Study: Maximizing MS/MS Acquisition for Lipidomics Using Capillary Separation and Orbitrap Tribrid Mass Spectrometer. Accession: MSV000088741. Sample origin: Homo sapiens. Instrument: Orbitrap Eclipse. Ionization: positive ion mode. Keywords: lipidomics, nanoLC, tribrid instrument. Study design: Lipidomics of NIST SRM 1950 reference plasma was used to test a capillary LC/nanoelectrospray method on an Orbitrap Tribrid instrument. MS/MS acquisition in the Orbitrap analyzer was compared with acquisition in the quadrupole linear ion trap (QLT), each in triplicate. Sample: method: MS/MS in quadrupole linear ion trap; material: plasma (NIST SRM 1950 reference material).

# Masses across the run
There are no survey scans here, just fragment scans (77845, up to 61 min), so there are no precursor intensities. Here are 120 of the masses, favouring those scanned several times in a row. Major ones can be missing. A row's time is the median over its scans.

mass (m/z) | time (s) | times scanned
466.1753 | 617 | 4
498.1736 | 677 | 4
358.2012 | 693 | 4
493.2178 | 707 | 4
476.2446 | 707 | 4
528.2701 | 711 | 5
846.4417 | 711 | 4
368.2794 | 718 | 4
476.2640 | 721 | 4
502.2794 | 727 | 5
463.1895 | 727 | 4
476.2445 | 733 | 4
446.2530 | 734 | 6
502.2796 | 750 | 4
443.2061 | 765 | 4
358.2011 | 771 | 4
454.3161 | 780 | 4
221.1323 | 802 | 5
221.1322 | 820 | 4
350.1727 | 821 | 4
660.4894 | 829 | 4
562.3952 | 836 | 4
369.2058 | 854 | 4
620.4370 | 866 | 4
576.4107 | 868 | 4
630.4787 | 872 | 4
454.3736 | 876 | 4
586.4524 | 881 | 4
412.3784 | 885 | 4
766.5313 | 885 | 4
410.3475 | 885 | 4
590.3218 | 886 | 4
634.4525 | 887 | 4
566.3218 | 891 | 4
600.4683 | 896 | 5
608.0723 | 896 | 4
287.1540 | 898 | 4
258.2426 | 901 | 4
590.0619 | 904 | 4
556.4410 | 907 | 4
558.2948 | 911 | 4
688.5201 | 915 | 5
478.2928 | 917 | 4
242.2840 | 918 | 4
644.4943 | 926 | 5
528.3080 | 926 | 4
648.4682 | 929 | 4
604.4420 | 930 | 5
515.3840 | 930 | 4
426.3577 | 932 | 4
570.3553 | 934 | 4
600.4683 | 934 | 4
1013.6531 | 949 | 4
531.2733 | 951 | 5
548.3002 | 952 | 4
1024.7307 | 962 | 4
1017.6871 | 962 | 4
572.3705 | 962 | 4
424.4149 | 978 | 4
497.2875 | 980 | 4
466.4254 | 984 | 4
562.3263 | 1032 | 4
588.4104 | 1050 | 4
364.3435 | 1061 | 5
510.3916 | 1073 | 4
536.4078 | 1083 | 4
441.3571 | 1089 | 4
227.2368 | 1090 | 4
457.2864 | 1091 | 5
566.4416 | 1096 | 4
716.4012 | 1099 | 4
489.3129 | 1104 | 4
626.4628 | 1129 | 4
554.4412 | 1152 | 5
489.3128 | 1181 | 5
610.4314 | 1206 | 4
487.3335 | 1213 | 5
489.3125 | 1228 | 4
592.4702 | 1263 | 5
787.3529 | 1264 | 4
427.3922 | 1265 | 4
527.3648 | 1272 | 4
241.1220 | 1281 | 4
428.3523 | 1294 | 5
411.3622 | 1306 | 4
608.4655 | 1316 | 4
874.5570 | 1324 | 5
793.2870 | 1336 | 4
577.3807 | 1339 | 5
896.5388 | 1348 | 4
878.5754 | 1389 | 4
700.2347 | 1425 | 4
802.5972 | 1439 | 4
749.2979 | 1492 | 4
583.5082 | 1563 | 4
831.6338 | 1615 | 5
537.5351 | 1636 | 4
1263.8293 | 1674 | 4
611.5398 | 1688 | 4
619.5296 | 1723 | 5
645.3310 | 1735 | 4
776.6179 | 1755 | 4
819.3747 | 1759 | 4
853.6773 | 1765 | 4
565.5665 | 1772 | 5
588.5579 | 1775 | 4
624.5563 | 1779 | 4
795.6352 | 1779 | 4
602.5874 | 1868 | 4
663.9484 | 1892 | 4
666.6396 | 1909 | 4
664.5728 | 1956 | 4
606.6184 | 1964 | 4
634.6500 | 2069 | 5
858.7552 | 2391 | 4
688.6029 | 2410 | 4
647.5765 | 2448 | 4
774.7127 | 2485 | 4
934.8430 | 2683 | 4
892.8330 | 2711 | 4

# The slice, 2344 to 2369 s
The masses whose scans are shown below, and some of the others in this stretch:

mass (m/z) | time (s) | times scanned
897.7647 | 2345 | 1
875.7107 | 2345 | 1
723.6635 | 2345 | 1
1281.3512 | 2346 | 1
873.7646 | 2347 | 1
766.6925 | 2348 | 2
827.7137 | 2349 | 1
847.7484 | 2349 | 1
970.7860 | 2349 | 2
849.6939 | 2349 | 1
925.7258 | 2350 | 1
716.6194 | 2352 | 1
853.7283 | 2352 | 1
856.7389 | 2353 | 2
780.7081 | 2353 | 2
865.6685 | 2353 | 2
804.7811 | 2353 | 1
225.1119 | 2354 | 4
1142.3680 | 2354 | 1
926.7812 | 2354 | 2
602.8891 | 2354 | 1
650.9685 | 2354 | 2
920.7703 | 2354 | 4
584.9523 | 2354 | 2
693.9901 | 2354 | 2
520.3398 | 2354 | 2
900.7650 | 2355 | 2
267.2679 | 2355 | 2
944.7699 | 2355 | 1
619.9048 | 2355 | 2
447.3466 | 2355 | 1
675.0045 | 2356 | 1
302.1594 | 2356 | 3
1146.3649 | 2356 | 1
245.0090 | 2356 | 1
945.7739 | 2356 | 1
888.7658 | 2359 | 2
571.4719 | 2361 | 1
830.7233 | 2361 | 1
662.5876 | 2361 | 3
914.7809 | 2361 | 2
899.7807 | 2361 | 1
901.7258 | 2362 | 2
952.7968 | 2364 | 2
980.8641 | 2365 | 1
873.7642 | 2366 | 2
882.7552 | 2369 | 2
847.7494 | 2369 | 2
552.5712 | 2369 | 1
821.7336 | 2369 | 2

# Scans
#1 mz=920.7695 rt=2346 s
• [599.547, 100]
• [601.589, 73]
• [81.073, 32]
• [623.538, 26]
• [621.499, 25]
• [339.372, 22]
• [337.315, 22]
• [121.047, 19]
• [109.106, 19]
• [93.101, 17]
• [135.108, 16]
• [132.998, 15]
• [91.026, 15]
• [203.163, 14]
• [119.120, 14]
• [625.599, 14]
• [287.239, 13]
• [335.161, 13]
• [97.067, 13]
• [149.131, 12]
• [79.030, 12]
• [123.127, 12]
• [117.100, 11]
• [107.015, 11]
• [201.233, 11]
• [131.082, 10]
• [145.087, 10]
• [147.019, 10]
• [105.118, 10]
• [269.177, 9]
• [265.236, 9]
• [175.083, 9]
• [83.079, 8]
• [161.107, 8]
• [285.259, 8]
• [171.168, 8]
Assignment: Ion formula C59H102NO6+; adduct and structure open.

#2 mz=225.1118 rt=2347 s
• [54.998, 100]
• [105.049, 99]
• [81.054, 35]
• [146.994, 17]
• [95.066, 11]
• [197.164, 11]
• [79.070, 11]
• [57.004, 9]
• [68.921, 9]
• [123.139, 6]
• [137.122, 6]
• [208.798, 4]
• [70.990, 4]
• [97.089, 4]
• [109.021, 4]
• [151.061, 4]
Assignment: Ion formula C12H17O4+; adduct and structure open. This scan alone may not settle the call.

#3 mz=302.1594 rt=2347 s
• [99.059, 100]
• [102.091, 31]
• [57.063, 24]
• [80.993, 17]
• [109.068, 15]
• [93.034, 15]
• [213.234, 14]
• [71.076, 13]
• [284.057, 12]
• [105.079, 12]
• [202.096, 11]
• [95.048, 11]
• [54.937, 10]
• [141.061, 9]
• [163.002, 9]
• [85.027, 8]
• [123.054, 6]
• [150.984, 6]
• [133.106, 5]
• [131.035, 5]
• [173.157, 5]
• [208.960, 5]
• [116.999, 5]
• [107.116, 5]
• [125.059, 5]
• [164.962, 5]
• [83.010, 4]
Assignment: Ion formula probably C14H24NO6+. This scan alone may not settle the call. Much of the strong signal is not assigned to this ion.

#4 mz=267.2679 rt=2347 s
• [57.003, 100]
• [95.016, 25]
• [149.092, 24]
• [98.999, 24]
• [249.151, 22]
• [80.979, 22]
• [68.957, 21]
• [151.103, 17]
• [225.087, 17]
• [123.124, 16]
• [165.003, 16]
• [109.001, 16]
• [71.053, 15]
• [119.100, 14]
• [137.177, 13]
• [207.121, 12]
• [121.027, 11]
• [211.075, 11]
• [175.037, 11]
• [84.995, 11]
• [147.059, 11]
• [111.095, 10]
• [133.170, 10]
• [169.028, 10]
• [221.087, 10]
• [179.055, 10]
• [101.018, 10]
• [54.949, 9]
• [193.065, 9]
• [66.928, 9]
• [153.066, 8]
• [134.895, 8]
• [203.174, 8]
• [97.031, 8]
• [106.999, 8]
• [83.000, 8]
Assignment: Unassigned.

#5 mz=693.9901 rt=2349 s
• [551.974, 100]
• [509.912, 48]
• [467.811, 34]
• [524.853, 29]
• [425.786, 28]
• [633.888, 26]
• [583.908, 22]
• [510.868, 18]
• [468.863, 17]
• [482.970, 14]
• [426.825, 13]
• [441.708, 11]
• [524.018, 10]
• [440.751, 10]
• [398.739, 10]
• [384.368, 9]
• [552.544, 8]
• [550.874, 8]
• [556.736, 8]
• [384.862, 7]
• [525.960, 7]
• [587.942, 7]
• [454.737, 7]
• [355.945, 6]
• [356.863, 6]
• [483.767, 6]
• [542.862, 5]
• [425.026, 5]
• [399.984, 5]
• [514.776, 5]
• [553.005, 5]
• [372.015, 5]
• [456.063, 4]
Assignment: Likely inorganic or metal-containing ion.

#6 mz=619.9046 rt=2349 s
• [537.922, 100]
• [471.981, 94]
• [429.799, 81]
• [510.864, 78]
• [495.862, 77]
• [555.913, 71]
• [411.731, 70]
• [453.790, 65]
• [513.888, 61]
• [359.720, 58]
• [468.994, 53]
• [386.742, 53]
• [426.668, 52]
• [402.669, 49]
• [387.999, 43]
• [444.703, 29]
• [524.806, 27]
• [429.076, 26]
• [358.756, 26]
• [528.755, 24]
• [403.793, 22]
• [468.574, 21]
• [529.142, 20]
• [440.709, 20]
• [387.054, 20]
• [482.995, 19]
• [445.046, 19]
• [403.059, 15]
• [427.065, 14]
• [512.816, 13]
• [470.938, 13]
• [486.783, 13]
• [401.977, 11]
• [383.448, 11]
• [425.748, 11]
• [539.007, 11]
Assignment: Likely inorganic or metal-containing ion.

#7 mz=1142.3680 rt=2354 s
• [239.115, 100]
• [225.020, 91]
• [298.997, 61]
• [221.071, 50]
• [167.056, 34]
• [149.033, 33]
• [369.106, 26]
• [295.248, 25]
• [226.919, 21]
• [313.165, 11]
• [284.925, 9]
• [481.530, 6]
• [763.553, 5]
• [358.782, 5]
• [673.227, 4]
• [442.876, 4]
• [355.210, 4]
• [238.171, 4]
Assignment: Likely siloxane background ion. This scan alone may not settle the call.

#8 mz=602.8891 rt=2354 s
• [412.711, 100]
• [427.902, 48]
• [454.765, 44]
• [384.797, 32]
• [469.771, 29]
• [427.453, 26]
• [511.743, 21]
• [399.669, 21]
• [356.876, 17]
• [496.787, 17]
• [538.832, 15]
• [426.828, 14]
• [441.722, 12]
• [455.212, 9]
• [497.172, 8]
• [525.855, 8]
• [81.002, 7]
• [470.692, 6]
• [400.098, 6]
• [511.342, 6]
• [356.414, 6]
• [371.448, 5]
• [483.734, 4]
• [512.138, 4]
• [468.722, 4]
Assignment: Likely inorganic or metal-containing ion.

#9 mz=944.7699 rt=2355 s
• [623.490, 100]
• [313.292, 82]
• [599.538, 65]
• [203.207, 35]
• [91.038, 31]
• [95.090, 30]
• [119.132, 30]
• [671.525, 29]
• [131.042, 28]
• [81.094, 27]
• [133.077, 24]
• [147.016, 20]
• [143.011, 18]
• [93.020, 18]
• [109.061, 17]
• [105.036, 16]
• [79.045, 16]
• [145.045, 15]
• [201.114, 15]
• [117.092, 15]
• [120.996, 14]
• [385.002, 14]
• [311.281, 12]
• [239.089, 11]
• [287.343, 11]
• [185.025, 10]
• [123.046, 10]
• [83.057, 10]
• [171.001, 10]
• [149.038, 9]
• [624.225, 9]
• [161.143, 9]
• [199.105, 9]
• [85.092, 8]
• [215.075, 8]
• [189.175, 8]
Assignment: Ion formula probably C61H102NO6+.

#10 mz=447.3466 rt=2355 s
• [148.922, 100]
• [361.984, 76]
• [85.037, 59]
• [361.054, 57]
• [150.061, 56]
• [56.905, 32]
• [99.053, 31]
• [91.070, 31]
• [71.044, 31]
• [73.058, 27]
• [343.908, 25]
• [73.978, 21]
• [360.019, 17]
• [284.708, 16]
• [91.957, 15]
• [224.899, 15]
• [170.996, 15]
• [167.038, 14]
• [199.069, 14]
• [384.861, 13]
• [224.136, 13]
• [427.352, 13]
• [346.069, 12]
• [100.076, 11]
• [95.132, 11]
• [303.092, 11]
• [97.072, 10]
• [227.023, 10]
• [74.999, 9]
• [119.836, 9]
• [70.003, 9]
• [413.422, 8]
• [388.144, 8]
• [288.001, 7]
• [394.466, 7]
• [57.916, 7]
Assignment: Ion formula probably C28H47O4+. Much of the strong signal is not assigned to this ion.

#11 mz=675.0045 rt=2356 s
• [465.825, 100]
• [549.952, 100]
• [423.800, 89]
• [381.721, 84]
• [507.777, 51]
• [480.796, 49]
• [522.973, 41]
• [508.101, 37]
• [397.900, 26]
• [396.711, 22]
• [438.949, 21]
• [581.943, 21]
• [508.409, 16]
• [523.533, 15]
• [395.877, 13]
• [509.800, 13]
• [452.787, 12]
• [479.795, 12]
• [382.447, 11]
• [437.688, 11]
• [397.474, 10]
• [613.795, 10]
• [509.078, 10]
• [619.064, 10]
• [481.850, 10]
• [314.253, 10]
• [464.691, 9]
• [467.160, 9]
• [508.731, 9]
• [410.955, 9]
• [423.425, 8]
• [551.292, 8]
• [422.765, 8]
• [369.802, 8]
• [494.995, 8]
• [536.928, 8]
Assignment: Likely inorganic or metal-containing ion.

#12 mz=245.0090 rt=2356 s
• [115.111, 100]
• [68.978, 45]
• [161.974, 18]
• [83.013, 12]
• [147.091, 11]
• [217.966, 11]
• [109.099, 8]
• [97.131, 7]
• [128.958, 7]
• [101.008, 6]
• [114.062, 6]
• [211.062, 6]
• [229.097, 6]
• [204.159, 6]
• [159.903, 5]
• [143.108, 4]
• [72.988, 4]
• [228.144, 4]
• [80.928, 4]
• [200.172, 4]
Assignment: Unassigned.

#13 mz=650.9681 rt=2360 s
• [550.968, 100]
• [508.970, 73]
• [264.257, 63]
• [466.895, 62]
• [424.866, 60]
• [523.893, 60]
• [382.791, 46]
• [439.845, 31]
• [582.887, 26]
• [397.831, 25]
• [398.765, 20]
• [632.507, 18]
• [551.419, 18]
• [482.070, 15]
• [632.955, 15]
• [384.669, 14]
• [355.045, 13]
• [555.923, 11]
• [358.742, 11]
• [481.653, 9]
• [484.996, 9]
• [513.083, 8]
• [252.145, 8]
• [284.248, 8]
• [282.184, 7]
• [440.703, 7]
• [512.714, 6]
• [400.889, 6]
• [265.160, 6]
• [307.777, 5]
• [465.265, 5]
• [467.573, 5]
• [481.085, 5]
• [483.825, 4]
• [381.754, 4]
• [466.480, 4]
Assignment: Likely inorganic or metal-containing ion.

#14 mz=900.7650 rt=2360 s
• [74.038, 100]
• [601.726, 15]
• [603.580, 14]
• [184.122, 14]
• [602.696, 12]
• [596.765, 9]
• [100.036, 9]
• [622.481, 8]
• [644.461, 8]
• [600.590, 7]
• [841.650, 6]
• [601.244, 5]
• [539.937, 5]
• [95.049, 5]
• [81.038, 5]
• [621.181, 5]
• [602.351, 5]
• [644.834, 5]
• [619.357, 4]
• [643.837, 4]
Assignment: Ion formula probably C56H102NO7+. Another ion of the same compound would help confirm this.

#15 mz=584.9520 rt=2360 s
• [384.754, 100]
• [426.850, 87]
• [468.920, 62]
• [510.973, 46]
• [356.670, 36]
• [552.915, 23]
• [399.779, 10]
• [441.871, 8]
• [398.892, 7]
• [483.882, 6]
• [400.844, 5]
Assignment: Likely inorganic or metal-containing ion.

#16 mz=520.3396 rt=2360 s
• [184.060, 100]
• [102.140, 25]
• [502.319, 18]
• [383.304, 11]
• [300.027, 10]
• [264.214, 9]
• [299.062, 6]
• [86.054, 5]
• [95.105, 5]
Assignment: C26H51NO7P+; most likely C26H50NO7P as [M+H]+. No structure assigned. Likely class: Glycerophospholipids. This scan alone may not settle the call.
Fragment ions: 184.060 C8H10NO4+

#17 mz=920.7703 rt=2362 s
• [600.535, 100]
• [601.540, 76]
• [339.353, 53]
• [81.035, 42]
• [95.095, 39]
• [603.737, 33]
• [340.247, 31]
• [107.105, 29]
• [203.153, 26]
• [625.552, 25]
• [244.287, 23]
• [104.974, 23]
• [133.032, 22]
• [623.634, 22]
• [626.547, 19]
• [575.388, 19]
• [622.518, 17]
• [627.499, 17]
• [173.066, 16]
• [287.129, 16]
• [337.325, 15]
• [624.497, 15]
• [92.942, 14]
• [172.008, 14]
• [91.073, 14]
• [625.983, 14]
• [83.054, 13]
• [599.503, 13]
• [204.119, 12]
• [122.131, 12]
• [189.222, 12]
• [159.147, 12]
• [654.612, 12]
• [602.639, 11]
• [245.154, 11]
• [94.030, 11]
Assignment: Ion formula C59H102NO6+; adduct and structure open.

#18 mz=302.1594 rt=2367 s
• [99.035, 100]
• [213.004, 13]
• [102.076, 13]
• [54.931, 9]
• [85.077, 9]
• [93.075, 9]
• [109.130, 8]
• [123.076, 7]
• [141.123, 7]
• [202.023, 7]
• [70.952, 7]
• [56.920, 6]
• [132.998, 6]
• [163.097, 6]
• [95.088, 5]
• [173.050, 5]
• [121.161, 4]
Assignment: Ion formula C14H24NO6+; adduct and structure open. This scan alone may not settle the call. Much of the strong signal is not assigned to this ion.

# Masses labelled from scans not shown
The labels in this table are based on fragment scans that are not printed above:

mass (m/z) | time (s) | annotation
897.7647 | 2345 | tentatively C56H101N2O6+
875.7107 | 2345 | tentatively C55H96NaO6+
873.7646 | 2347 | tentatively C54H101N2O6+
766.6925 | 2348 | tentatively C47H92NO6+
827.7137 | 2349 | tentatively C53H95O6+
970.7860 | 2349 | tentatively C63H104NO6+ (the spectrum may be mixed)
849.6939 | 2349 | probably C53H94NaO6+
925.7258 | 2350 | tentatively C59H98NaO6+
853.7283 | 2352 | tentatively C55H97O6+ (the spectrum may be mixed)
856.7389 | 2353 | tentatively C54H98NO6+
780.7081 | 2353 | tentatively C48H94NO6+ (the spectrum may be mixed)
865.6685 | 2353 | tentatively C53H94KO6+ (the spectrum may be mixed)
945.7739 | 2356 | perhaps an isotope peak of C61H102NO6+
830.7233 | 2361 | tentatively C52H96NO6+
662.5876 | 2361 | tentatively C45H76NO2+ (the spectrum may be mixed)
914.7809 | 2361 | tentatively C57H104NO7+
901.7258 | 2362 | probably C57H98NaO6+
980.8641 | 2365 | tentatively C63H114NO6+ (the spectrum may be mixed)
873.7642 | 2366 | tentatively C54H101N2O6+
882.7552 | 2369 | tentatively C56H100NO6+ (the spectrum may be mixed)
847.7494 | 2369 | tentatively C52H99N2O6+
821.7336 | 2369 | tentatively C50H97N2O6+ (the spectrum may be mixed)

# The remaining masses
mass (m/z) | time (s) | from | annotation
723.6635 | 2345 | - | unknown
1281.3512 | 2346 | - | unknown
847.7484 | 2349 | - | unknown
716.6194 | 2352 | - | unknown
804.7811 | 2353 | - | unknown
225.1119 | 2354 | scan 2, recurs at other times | probably C12H17O4+ (perhaps background, or a peak's tail)
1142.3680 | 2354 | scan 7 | probably a siloxane background ion
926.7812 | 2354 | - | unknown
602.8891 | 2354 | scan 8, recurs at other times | probably an inorganic or metal-containing ion (perhaps background, or a peak's tail)
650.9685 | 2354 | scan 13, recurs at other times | probably an inorganic or metal-containing ion (perhaps background, or a peak's tail)
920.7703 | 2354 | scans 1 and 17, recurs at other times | probably C59H102NO6+ (perhaps background, or a peak's tail)
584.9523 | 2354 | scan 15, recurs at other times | probably an inorganic or metal-containing ion (perhaps background, or a peak's tail)
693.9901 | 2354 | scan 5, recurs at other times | probably an inorganic or metal-containing ion (perhaps background, or a peak's tail)
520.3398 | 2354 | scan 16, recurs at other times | probably C26H50NO7P [M+H]+ (perhaps background, or a peak's tail)
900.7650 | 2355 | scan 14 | tentatively C56H102NO7+
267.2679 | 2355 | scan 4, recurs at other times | unknown (perhaps background, or a peak's tail)
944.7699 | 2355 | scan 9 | tentatively C61H102NO6+
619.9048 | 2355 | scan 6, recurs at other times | probably an inorganic or metal-containing ion (perhaps background, or a peak's tail)
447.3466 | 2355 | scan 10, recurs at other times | tentatively C28H47O4+ (the spectrum may be mixed) (perhaps background, or a peak's tail)
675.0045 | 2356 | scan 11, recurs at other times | probably an inorganic or metal-containing ion (perhaps background, or a peak's tail)
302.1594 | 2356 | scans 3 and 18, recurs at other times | tentatively C14H24NO6+ (the spectrum may be mixed) (perhaps background, or a peak's tail)
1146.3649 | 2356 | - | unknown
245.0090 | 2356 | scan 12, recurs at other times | unknown (perhaps background, or a peak's tail)
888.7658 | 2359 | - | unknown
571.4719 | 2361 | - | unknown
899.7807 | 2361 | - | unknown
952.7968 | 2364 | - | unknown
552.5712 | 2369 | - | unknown